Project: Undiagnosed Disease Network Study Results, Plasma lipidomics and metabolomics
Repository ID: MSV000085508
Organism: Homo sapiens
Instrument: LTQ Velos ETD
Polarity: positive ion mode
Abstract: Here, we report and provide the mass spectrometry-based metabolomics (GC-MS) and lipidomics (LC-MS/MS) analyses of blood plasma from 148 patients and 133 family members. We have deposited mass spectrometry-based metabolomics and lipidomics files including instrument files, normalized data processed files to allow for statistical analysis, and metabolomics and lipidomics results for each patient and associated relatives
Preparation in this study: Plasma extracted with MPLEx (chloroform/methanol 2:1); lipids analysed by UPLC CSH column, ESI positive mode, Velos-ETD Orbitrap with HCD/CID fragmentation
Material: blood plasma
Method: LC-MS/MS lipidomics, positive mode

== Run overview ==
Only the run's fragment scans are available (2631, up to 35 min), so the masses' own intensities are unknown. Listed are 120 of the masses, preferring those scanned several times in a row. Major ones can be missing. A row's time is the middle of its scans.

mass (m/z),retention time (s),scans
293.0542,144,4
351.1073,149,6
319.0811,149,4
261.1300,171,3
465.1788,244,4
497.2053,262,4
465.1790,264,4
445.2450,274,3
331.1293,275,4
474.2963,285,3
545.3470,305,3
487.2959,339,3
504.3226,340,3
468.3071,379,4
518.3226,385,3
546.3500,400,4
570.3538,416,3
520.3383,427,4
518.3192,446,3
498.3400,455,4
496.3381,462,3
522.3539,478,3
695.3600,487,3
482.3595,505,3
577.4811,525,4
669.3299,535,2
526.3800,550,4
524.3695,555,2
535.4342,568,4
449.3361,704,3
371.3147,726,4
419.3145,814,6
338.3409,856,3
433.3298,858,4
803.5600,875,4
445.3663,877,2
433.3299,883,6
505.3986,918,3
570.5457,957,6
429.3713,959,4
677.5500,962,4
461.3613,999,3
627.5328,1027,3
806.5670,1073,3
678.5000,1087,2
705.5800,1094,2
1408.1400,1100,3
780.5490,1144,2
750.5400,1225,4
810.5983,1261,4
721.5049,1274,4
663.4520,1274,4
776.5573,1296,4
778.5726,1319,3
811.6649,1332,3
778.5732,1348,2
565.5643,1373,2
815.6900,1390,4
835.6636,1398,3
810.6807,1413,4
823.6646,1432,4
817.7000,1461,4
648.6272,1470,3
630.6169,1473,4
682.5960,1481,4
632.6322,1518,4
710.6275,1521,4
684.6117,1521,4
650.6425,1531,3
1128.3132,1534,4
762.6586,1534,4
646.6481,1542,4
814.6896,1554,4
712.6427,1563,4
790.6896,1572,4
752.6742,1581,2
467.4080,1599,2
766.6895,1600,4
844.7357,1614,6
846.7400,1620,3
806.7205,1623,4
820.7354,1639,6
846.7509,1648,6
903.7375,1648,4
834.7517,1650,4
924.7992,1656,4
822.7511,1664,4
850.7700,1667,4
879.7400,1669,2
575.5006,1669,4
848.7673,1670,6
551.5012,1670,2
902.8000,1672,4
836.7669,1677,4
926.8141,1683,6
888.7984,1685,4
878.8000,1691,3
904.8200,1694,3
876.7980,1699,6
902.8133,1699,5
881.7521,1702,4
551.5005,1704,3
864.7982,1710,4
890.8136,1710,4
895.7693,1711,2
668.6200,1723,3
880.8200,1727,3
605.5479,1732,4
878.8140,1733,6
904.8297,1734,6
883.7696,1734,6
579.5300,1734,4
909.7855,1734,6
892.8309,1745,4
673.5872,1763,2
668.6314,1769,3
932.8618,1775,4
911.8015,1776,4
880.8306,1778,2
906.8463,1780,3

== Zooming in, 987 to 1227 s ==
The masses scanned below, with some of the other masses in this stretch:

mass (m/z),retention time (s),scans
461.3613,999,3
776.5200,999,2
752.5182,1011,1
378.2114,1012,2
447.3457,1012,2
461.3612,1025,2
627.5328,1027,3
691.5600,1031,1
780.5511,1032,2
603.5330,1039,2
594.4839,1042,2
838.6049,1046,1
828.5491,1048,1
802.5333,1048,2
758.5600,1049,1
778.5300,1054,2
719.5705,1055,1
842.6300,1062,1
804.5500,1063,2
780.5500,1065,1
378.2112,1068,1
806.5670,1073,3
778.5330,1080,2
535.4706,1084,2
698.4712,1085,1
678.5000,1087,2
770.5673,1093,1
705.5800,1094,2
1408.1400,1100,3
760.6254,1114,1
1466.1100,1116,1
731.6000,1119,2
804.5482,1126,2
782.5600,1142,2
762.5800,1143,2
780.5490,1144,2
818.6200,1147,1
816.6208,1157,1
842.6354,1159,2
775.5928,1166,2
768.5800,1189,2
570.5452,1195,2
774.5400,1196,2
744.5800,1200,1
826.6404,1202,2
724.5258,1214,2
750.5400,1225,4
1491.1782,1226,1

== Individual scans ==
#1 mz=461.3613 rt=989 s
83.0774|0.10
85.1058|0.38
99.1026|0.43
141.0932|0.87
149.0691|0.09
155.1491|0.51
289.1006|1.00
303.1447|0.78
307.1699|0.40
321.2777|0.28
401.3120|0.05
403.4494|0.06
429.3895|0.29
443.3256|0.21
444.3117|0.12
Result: Composition C29H49O4+; not identified further. This scan alone may not settle the call. Much of the strong signal is not assigned to this ion.

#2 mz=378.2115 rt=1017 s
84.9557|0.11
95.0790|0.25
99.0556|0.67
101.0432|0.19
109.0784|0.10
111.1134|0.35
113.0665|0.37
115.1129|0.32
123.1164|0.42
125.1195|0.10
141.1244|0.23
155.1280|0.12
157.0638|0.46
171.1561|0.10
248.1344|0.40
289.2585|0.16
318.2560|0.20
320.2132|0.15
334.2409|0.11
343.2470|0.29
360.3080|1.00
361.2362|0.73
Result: By mass alone: 123.1164 C9H15+, 99.0556 C4H7N2O+.

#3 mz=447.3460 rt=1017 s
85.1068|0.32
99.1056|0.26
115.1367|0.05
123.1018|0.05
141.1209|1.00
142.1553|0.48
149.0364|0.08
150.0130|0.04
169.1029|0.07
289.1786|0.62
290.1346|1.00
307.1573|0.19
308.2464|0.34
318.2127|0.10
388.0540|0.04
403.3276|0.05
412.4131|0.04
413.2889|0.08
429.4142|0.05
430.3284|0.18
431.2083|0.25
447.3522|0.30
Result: Best ion formula, uncertain: C28H47O4+. Much of the strong signal is not assigned to this ion.

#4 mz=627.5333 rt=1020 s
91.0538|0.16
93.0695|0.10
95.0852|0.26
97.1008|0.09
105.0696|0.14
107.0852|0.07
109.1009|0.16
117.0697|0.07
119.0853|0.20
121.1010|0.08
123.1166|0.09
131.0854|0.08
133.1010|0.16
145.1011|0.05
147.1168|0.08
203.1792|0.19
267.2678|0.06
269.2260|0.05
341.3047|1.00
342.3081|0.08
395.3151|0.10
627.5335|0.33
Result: Best ion formula, uncertain: C41H71O4+.
Annotated peaks:
91.0538: C7H7+
93.0695: C7H9+
95.0852: C7H11+
97.1008: C7H13+
105.0696: C8H9+
107.0852: C8H11+
109.1009: C8H13+
117.0697: C9H9+
119.0853: C9H11+
121.1010: C9H13+
123.1166: C9H15+
131.0854: C10H11+
133.1010: C10H13+
145.1011: C11H13+
147.1168: C11H15+
203.1792: C15H23+
267.2678: C18H35O+
269.2260: C20H29+
341.3047: C21H41O3+
395.3151: C24H43O4+
627.5335: C41H71O4+ (precursor)

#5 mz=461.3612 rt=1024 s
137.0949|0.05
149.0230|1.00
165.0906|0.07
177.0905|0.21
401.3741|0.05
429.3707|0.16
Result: Best ion formula, uncertain: C29H49O4+. Class: Benzene and substituted derivatives.
Chance of each structure for C29H48O4 [M+H]+:
2-henicosoxycarbonylbenzoic acid, CCCCCCCCCCCCCCCCCCCCCOC(=O)c1ccccc1C(=O)O: 13%
1-O-decyl 2-O-undecyl benzene-1,2-dicarboxylate, CCCCCCCCCCCOC(=O)c1ccccc1C(=O)OCCCCCCCCCC: 11%
2-O-heptan-2-yl 1-O-tetradecyl benzene-1,2-dicarboxylate, CCCCCCCCCCCCCCOC(=O)c1ccccc1C(=O)OC(C)CCCCC: 4%
1-O-octyl 2-O-tridecyl benzene-1,2-dicarboxylate, CCCCCCCCCCCCCOC(=O)c1ccccc1C(=O)OCCCCCCCC: 4%
something else: 68%
Annotated peaks:
137.0949: C9H13O+
149.0230: C8H5O3+
165.0906: C10H13O2+
177.0905: C11H13O2+

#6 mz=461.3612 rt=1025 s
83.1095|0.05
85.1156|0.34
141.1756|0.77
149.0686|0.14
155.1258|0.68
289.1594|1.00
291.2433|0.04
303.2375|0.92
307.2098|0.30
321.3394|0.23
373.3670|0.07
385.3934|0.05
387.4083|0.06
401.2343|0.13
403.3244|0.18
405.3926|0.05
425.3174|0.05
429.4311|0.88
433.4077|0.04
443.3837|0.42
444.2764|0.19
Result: Best ion formula, uncertain: C29H49O4+. This scan alone may not settle the call. Much of the strong signal is not assigned to this ion.

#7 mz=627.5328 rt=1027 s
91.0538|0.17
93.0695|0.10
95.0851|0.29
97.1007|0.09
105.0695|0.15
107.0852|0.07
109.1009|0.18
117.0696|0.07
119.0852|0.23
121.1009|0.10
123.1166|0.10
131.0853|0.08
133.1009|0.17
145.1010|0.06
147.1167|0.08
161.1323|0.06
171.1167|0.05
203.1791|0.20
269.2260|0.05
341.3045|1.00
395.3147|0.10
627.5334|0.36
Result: Best ion formula, uncertain: C41H71O4+.
Annotated peaks:
91.0538: C7H7+
93.0695: C7H9+
95.0851: C7H11+
97.1007: C7H13+
105.0695: C8H9+
107.0852: C8H11+
109.1009: C8H13+
117.0696: C9H9+
119.0852: C9H11+
121.1009: C9H13+
123.1166: C9H15+
131.0853: C10H11+
133.1009: C10H13+
145.1010: C11H13+
147.1167: C11H15+
161.1323: C12H17+
171.1167: C13H15+
203.1791: C15H23+
269.2260: C20H29+
341.3045: C21H41O3+
395.3147: C24H43O4+
627.5334: C41H71O4+ (precursor)

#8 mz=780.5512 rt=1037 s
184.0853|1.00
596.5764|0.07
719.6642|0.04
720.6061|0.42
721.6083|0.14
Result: Best ion formula, uncertain: C44H79NO8P+.
Annotated peaks:
596.5764: C41H74NO+

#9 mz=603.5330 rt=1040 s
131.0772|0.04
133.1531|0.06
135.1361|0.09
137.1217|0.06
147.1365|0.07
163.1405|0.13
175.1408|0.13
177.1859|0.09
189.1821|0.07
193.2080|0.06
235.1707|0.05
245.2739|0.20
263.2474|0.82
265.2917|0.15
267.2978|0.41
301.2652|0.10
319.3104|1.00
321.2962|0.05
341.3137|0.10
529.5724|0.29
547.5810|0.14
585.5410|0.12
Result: Composition C39H71O4+; not identified further. This scan alone may not settle the call.

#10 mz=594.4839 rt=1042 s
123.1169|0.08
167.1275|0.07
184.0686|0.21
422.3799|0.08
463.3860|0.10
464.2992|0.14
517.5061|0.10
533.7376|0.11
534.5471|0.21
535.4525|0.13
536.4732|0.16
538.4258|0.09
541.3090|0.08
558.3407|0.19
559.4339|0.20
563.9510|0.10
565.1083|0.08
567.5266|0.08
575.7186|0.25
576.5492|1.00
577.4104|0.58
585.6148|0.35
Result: Composition C32H69NO6P+; not identified further. This scan alone may not settle the call.

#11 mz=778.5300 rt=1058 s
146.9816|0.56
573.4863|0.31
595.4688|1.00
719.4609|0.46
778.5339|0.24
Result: Best ion formula, uncertain: C42H78NNaO8P+. Class: Glycerophospholipids.
Annotated peaks:
146.9816: C2H5NaO4P+
719.4609: C39H69NaO8P+
778.5339: C42H78NNaO8P+ (precursor)

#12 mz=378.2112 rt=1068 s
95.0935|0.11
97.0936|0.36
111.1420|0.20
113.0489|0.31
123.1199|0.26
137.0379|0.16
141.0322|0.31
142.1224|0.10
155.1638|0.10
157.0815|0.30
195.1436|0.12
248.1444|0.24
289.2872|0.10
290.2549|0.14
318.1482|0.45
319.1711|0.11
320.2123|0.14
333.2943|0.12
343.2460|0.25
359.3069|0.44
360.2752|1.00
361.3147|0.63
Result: By mass alone: 142.1224 C8H16NO+.

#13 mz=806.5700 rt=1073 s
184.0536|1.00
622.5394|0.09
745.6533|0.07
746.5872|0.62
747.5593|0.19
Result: Best ion formula, uncertain: C46H81NO8P+. This scan alone may not settle the call.

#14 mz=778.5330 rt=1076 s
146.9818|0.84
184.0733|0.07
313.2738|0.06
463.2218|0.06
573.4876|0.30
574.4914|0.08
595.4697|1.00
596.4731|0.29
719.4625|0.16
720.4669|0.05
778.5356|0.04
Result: Best ion formula, uncertain: C42H78NNaO8P+.
Annotated peaks:
146.9818: C2H5NaO4P+
313.2738: C19H37O3+
463.2218: C23H37NaO6P+
573.4876: C37H65O4+
719.4625: C39H69NaO8P+
778.5356: C42H78NNaO8P+ (precursor)

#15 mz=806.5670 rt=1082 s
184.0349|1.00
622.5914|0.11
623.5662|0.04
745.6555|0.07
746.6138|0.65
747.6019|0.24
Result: Best ion formula, uncertain: C46H81NO8P+.

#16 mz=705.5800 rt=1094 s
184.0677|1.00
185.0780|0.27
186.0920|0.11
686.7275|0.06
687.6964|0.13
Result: Best ion formula, uncertain: C40H82O7P+. This scan alone may not settle the call. Much of the strong signal is not assigned to this ion.

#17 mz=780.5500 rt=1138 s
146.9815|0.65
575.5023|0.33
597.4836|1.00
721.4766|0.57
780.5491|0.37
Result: Likely formula C42H80NO8P ([M+Na]+, ion C42H80NNaO8P+). Class: Glycerophospholipids.
Annotated peaks:
146.9815: C2H5NaO4P+
575.5023: C37H67O4+
721.4766: C39H71NaO8P+
780.5491: C42H80NNaO8P+ (precursor)

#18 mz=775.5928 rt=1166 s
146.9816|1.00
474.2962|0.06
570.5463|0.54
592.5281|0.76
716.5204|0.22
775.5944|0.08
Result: Best ion formula, uncertain: C42H84N2O8P+. This scan alone may not settle the call.
Annotated peaks:
474.2962: C24H45NO6P+
570.5463: C35H72NO4+
592.5281: C37H70NO4+
716.5204: C39H75NO8P+
775.5944: C42H84N2O8P+ (precursor)

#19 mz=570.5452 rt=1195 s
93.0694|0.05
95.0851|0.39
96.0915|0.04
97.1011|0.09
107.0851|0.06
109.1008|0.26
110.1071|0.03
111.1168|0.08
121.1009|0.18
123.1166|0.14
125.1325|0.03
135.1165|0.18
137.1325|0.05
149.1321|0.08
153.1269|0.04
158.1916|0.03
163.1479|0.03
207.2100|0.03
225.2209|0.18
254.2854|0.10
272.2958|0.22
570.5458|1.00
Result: Best ion formula, uncertain: C35H72NO4+. This scan alone may not settle the call.
Annotated peaks:
93.0694: C7H9+
95.0851: C7H11+
97.1011: C7H13+
107.0851: C8H11+
109.1008: C8H13+
111.1168: C8H15+
121.1009: C9H13+
123.1166: C9H15+
125.1325: C9H17+
135.1165: C10H15+
137.1325: C10H17+
149.1321: C11H17+
153.1269: C10H17O+
163.1479: C12H19+
207.2100: C15H27+
225.2209: C15H29O+
570.5458: C35H72NO4+ (precursor)

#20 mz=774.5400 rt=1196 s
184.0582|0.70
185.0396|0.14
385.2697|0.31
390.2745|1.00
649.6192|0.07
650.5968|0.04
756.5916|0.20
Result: Best ion formula, uncertain: C45H77NO7P+.
Annotated peaks:
385.2697: C18H42O6P+
390.2745: C20H41NO4P+

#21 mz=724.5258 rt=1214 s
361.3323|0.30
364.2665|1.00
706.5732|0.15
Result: Best ion formula, uncertain: C41H75NO7P+. This scan alone may not settle the call.

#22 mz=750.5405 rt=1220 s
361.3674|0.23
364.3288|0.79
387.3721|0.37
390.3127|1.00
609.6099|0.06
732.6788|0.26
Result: Best ion formula, uncertain: C43H77NO7P+. This scan alone may not settle the call.

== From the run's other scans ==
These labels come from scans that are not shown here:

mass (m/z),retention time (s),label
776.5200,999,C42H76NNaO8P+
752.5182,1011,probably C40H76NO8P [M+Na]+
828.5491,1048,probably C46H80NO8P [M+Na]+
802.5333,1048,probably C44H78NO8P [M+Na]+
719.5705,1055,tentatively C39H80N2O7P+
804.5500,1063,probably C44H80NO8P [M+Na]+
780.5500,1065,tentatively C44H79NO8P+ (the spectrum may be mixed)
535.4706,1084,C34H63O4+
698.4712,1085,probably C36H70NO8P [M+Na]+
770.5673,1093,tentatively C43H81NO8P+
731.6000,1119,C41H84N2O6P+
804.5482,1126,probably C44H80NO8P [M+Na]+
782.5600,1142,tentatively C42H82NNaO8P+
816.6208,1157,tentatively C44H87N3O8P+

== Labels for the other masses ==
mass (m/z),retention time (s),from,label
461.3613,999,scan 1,probably C29H49O4+ (the spectrum may be mixed)
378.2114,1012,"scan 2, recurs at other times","unlabelled (perhaps background, or a peak's tail)"
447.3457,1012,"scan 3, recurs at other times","tentatively C28H47O4+ (the spectrum may be mixed) (perhaps background, or a peak's tail)"
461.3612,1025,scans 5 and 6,tentatively C29H49O4+
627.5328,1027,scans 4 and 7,tentatively C41H71O4+
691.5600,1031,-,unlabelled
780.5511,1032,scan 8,tentatively C44H79NO8P+
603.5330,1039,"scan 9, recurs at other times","probably C39H71O4+ (perhaps background, or a peak's tail)"
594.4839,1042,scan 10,probably C32H69NO6P+
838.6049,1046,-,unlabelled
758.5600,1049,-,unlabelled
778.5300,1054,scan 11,tentatively C42H78NNaO8P+
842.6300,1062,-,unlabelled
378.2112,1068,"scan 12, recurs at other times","unlabelled (perhaps background, or a peak's tail)"
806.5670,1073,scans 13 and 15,tentatively C46H81NO8P+
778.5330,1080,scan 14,tentatively C42H78NNaO8P+
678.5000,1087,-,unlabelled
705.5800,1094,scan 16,tentatively C40H82O7P+ (the spectrum may be mixed)
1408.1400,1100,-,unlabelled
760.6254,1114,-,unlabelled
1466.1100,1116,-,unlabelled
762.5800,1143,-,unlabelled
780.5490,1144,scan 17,probably C42H80NO8P [M+Na]+
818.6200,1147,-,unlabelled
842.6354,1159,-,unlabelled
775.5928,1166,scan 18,tentatively C42H84N2O8P+
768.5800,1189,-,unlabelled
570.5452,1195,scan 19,tentatively C35H72NO4+
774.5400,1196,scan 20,tentatively C45H77NO7P+
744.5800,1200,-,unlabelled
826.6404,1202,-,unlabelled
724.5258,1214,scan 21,tentatively C41H75NO7P+
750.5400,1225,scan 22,tentatively C43H77NO7P+
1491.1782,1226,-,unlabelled